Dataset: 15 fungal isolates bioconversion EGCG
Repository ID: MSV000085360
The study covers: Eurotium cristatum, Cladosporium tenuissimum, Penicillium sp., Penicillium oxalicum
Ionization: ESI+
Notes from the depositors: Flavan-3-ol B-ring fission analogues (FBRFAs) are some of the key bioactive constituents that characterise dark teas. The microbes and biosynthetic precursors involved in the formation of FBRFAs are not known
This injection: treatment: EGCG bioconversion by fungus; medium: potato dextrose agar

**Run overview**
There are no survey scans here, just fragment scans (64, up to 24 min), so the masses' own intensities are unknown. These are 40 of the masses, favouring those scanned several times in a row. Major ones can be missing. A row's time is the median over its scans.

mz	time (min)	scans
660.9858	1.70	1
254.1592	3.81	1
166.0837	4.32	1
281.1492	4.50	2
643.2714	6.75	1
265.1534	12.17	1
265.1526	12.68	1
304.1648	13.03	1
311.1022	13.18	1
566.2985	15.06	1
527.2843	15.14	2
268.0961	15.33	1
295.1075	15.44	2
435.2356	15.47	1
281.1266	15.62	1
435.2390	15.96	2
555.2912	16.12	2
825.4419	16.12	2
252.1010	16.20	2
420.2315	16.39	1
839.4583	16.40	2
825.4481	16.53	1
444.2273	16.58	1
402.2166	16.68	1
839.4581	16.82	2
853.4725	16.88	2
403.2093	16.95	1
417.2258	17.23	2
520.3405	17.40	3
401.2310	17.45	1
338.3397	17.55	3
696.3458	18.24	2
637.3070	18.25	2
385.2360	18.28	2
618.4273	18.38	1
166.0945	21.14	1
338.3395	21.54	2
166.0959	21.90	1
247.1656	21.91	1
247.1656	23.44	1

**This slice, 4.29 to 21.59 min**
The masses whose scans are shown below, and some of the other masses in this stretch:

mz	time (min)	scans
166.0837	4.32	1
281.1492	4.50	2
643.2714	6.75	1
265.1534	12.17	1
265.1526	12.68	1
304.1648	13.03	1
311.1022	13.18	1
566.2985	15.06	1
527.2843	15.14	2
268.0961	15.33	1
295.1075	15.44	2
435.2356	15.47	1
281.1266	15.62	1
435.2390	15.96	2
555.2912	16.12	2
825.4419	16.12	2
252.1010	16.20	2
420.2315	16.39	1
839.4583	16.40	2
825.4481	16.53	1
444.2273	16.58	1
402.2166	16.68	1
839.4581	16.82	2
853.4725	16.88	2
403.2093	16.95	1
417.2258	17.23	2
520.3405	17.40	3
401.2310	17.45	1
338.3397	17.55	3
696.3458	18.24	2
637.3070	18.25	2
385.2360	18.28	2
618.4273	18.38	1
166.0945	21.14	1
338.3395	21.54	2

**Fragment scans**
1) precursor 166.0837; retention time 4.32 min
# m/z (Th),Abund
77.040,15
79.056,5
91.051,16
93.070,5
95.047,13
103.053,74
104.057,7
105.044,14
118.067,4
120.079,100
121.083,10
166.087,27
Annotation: Precursor loses CH2O2 to 120.079, C2H5NO2 to 91.051.

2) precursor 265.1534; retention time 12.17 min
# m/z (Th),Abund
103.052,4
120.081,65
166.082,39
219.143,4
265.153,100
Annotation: Tentatively 2-(5-aminopentanoylamino)-3-phenylpropanoic acid, NCCCCC(=O)NC(Cc1ccccc1)C(=O)O or a related isomer (C14H20N2O3, [M+H]+). Class: Carboxylic acids and derivatives.
Chance of each structure for C14H20N2O3 [M+H]+:
2-(5-aminopentanoylamino)-3-phenylpropanoic acid, NCCCCC(=O)NC(Cc1ccccc1)C(=O)O (0.24)
2-(4-aminopentanoylamino)-3-phenylpropanoic acid, CC(N)CCC(=O)NC(Cc1ccccc1)C(=O)O (0.11)
2-[(4-amino-2-methylbutanoyl)amino]-3-phenylpropanoic acid, CC(CCN)C(=O)NC(Cc1ccccc1)C(=O)O (0.04)
other (0.61)
Annotated peaks:
103.052 = C3H7N2O2+
120.081 = C8H10N+
265.153 = C14H21N2O3+ (precursor)

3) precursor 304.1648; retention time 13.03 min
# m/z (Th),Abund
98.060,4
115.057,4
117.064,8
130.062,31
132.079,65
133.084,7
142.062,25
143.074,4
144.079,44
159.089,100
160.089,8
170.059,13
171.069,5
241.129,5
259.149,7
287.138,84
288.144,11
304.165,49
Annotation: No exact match. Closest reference: Trp-gly, NC(Cc1c[nH]c2ccccc12)C(=O)NCC(=O)O ([M+H]+ 262.1186), shifted by +42.0470 (+C3H6). So [M+H]+ of C16H21N3O3. The scaffold is a hypothesis.
Annotated peaks:
130.062 = C4H8N3O2+
132.079 = C9H10N+
142.062 = C5H8N3O2+
170.059 = C11H8NO+
287.138 = C16H19N2O3+ (loss of NH3)
304.165 = C16H22N3O3+ (precursor)

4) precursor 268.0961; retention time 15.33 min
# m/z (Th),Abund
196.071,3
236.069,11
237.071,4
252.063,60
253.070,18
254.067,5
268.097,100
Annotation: Formula candidates: C14H13F3NO+ 0.11. Precursor loses CH4O to 236.069.

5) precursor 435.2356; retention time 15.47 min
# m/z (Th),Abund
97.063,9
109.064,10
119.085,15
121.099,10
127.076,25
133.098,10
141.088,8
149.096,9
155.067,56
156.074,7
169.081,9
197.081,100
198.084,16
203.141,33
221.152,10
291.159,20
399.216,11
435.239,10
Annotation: [M+H]+ of C24H34O7; probably Verrucosidinol, COc1c(C)c(C(C)(O)C(O)C(C)=CC(C)=CC2(C)OC(C)C3(C)OC23)oc(=O)c1C or a near isomer. Class: Pyrans.
Annotated peaks:
109.064 = C7H9O+
119.085 = C9H11+
127.076 = C7H11O2+
149.096 = C10H13O+
197.081 = C10H13O4+
203.141 = C14H19O+
221.152 = C14H21O2+
291.159 = C17H23O4+
399.216 = C24H31O5+ (loss of 2 H2O)
435.239 = C24H35O7+ (precursor)

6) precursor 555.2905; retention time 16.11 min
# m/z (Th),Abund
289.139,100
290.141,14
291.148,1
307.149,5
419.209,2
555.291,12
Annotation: Ion formula probably C30H44NaO8+.
Annotated peaks:
289.139 = C15H22NaO4+
307.149 = C15H24NaO5+
555.291 = C30H44NaO8+ (precursor)

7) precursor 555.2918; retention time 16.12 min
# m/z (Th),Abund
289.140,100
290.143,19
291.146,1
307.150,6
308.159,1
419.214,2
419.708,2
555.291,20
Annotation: Ion formula probably C30H44NaO8+.
Annotated peaks:
289.140 = C15H22NaO4+
307.150 = C15H24NaO5+
555.291 = C30H44NaO8+ (precursor)

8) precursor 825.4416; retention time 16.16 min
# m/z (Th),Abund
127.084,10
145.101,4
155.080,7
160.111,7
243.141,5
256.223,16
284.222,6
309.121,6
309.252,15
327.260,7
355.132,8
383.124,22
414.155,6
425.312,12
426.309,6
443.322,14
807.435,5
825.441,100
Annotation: Precursor loses H2O to 807.435.

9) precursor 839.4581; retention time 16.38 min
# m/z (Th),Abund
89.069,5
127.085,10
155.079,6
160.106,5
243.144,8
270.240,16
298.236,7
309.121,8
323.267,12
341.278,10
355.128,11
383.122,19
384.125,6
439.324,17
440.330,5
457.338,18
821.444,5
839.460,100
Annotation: Precursor loses H2O to 821.444. By mass alone: 89.069 C3H9N2O+.

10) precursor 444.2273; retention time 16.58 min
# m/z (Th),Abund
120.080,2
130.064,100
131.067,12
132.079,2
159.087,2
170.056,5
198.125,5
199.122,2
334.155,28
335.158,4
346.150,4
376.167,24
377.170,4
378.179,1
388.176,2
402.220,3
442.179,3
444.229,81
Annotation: [M+H]+ of C27H29N3O3; probably Puberulin, C=CC(C)(C)C12CC3C(=O)NC(Cc4ccccc4)C(=O)N3C1N(C(C)=O)c1ccccc12 or a near isomer. Class: Indoles and derivatives.
Annotated peaks:
130.064 = C9H8N+
170.056 = C6H8N3O3+
198.125 = C9H16N3O2+
334.155 = C20H20N3O2+
376.167 = C22H22N3O3+ (loss of C5H8)
444.229 = C27H30N3O3+ (precursor)

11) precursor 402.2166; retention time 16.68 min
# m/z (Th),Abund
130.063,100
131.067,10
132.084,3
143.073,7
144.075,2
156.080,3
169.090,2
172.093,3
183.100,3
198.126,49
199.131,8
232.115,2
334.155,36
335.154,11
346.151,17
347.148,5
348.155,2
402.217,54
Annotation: Likely formula C25H27N3O2 ([M+H]+, ion C25H28N3O2+).

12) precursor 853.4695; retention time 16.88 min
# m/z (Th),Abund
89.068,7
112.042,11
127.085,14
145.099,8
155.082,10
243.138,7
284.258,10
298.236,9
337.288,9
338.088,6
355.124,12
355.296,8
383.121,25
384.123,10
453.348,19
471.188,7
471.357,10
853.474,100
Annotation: Tentatively Arylomycin A5, CC(C)CCCCCCCCCCC(=O)N(C)C(CO)C(=O)NC(C)C(=O)NCC(=O)N(C)C1C(=O)NC(C)C(=O)NC(C(=O)O)Cc2ccc(O)c(c2)-c2cc1ccc2O or a related isomer (C44H64N6O11, [M+H]+).
Chance of each structure for C44H64N6O11 [M+H]+:
Arylomycin A5, CC(C)CCCCCCCCCCC(=O)N(C)C(CO)C(=O)NC(C)C(=O)NCC(=O)N(C)C1C(=O)NC(C)C(=O)NC(C(=O)O)Cc2ccc(O)c(c2)-c2cc1ccc2O (0.24)
other (0.76)
Annotated peaks:
155.082 = C7H11N2O2+
243.138 = C16H19O2+
284.258 = C17H34NO2+
298.236 = C17H32NO3+
355.296 = C20H39N2O3+
853.474 = C44H65N6O11+ (precursor)

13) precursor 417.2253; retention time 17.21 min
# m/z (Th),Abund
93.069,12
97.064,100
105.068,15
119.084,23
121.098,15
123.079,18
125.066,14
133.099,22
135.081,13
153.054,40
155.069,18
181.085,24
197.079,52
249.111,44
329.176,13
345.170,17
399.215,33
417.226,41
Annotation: Likely formula C24H32O6 ([M+H]+, ion C24H33O6+).
Chance of each structure:
Verrucosidin, COc1c(C)c(C2(C)OC2C(C)=CC(C)=CC2(C)OC(C)C3(C)OC23)oc(=O)c1C as [M+H]+ (0.14)
Penicyrone B, COc1c(C)c(C(C)(O)C=C(C)C(O)C(C)=CC2(C)OC(C)C3(C)OC23)oc(=O)c1C as [M+H-H2O]+ (0.12)
COc1c(C)c(C(C)=CC2(C)OC2C(C)=CC2(C)OC(C)C3(C)OC23)oc(=O)c1C as [M+H]+ (in silico) (0.04)
Verrucosidinol, COc1c(C)c(C(C)(O)C(O)C(C)=CC(C)=CC2(C)OC(C)C3(C)OC23)oc(=O)c1C as [M+H-H2O]+ (0.03)
other (0.67)
Annotated peaks:
93.069 = C7H9+
97.064 = C6H9O+
123.079 = C8H11O+
135.081 = C9H11O+
153.054 = C8H9O3+
155.069 = C8H11O3+
181.085 = C10H13O3+
197.079 = C10H13O4+
249.111 = C14H17O4+
329.176 = C20H25O4+ (loss of C4H8O2)
345.170 = C20H25O5+ (loss of C4H8O)
399.215 = C24H31O5+ (loss of H2O)
417.226 = C24H33O6+ (precursor)

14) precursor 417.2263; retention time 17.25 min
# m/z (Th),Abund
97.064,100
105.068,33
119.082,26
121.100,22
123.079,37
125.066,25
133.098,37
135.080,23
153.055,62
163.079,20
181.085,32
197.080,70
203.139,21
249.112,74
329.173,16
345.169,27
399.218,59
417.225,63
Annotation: Likely formula C24H32O6 ([M+H]+, ion C24H33O6+).
Chance of each structure:
Verrucosidin, COc1c(C)c(C2(C)OC2C(C)=CC(C)=CC2(C)OC(C)C3(C)OC23)oc(=O)c1C as [M+H]+ (0.14)
Penicyrone B, COc1c(C)c(C(C)(O)C=C(C)C(O)C(C)=CC2(C)OC(C)C3(C)OC23)oc(=O)c1C as [M+H-H2O]+ (0.12)
COc1c(C)c(C(C)=CC2(C)OC2C(C)=CC2(C)OC(C)C3(C)OC23)oc(=O)c1C as [M+H]+ (in silico) (0.04)
Verrucosidinol, COc1c(C)c(C(C)(O)C(O)C(C)=CC(C)=CC2(C)OC(C)C3(C)OC23)oc(=O)c1C as [M+H-H2O]+ (0.03)
other (0.67)
Annotated peaks:
97.064 = C6H9O+
135.080 = C9H11O+
153.055 = C8H9O3+
181.085 = C10H13O3+
197.080 = C10H13O4+
249.112 = C14H17O4+
329.173 = C20H25O4+ (loss of C4H8O2)
345.169 = C20H25O5+ (loss of C4H8O)
399.218 = C24H31O5+ (loss of H2O)
417.225 = C24H33O6+ (precursor)

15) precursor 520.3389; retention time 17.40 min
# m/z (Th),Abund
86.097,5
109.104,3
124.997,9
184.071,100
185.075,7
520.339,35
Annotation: Ion formula probably C26H51NO7P+. This scan alone may not settle the call.

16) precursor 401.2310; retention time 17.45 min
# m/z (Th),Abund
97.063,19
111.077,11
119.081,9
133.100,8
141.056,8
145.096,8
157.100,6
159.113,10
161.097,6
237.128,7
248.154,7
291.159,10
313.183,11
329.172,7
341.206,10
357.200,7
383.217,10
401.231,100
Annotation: By mass alone: 145.096 C6H13N2O2+.

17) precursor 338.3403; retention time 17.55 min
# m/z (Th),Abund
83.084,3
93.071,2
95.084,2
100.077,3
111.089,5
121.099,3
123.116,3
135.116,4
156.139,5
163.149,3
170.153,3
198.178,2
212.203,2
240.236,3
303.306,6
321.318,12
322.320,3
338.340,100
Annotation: Likely formula C22H43NO ([M+H]+, ion C22H44NO+).
Annotated peaks:
83.084 = C6H11+
93.071 = C7H9+
95.084 = C7H11+
100.077 = C5H10NO+
123.116 = C9H15+
135.116 = C10H15+
156.139 = C9H18NO+
163.149 = C12H19+
170.153 = C10H20NO+
212.203 = C13H26NO+
303.306 = C22H39+ (loss of H2O + NH3)
321.318 = C22H41O+ (loss of NH3)
338.340 = C22H44NO+ (precursor)

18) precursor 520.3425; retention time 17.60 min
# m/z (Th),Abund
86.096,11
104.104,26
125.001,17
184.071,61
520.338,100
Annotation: Likely formula C26H50NO7P ([M+H]+, ion C26H51NO7P+). Class: Glycerophospholipids. This scan alone may not settle the call.
Annotated peaks:
86.096 = C5H12N+
125.001 = C2H6O4P+
520.338 = C26H51NO7P+ (precursor)

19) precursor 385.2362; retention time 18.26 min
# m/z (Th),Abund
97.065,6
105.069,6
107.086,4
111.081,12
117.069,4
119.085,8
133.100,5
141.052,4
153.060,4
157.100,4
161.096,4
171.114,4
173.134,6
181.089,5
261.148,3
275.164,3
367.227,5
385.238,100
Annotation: Ion formula probably C24H33O4+.
Annotated peaks:
97.065 = C6H9O+
105.069 = C8H9+
107.086 = C8H11+
111.081 = C7H11O+
117.069 = C9H9+
119.085 = C9H11+
133.100 = C10H13+
157.100 = C12H13+
161.096 = C11H13O+
173.134 = C13H17+
261.148 = C16H21O3+
275.164 = C17H23O3+
367.227 = C24H31O3+ (loss of H2O)
385.238 = C24H33O4+ (precursor)

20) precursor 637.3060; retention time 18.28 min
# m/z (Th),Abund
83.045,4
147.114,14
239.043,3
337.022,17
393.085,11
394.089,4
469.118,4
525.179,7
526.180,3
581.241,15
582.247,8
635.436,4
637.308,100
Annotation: Ion formula probably C33H51O8P2+.
Annotated peaks:
239.043 = C4H17O7P2+
393.085 = C15H23O8P2+
469.118 = C21H27O8P2+
525.179 = C25H35O8P2+
581.241 = C29H43O8P2+ (loss of C4H8)
637.308 = C33H51O8P2+ (precursor)

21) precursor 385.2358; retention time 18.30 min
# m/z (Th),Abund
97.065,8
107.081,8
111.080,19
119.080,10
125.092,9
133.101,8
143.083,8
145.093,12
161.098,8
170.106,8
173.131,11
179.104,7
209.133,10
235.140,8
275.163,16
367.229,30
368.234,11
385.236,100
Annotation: Ion formula probably C24H33O4+. This scan alone may not settle the call.

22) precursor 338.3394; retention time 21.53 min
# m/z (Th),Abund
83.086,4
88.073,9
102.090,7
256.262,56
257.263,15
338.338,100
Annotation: Formula candidates: C22H44NO+ 0.34. By mass alone: 83.086 C6H11+.

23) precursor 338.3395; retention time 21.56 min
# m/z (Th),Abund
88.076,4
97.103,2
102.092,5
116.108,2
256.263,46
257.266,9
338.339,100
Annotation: [M+H]+ of C22H43NO; probably N-cyclohexylhexadecanamide, CCCCCCCCCCCCCCCC(=O)NC1CCCCC1 or a near isomer. Class: Fatty Acyls.
Annotated peaks:
88.076 = C4H10NO+
102.092 = C5H12NO+
116.108 = C6H14NO+
256.263 = C16H34NO+ (loss of C6H10)
338.339 = C22H44NO+ (precursor)

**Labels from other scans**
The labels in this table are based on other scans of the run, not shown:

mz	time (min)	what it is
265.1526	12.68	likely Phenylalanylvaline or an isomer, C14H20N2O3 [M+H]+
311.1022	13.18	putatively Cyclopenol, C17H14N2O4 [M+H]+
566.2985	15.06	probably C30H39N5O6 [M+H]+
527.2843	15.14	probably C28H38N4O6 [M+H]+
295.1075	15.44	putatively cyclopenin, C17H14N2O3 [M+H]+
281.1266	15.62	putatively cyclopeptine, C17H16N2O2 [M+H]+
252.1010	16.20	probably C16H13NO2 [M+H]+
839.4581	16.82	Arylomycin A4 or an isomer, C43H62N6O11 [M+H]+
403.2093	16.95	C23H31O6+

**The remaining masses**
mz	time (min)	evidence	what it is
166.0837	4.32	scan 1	not assigned
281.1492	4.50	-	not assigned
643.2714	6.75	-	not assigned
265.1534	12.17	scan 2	tentatively 2-(5-aminopentanoylamino)-3-phenylpropanoic acid or an isomer, C14H20N2O3 [M+H]+
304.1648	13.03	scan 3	probably C16H21N3O3 [M+H]+
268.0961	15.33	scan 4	not assigned
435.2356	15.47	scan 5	likely Verrucosidinol or an isomer, C24H34O7 [M+H]+
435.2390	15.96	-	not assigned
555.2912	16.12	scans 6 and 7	tentatively C30H44NaO8+
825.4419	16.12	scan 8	not assigned
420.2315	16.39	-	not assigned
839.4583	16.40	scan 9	not assigned
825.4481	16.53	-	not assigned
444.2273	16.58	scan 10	likely Puberulin or an isomer, C27H29N3O3 [M+H]+
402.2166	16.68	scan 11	probably C25H27N3O2 [M+H]+
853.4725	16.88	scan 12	tentatively Arylomycin A5 or an isomer, C44H64N6O11 [M+H]+
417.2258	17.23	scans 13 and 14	probably C24H32O6 [M+H]+
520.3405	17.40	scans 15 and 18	probably C26H50NO7P [M+H]+
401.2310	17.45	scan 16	not assigned
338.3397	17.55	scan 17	probably C22H43NO [M+H]+
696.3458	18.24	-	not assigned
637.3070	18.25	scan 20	tentatively C33H51O8P2+
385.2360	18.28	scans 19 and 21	tentatively C24H33O4+
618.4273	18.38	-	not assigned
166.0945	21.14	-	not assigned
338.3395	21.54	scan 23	likely N-cyclohexylhexadecanamide or an isomer, C22H43NO [M+H]+, usually a lab contaminant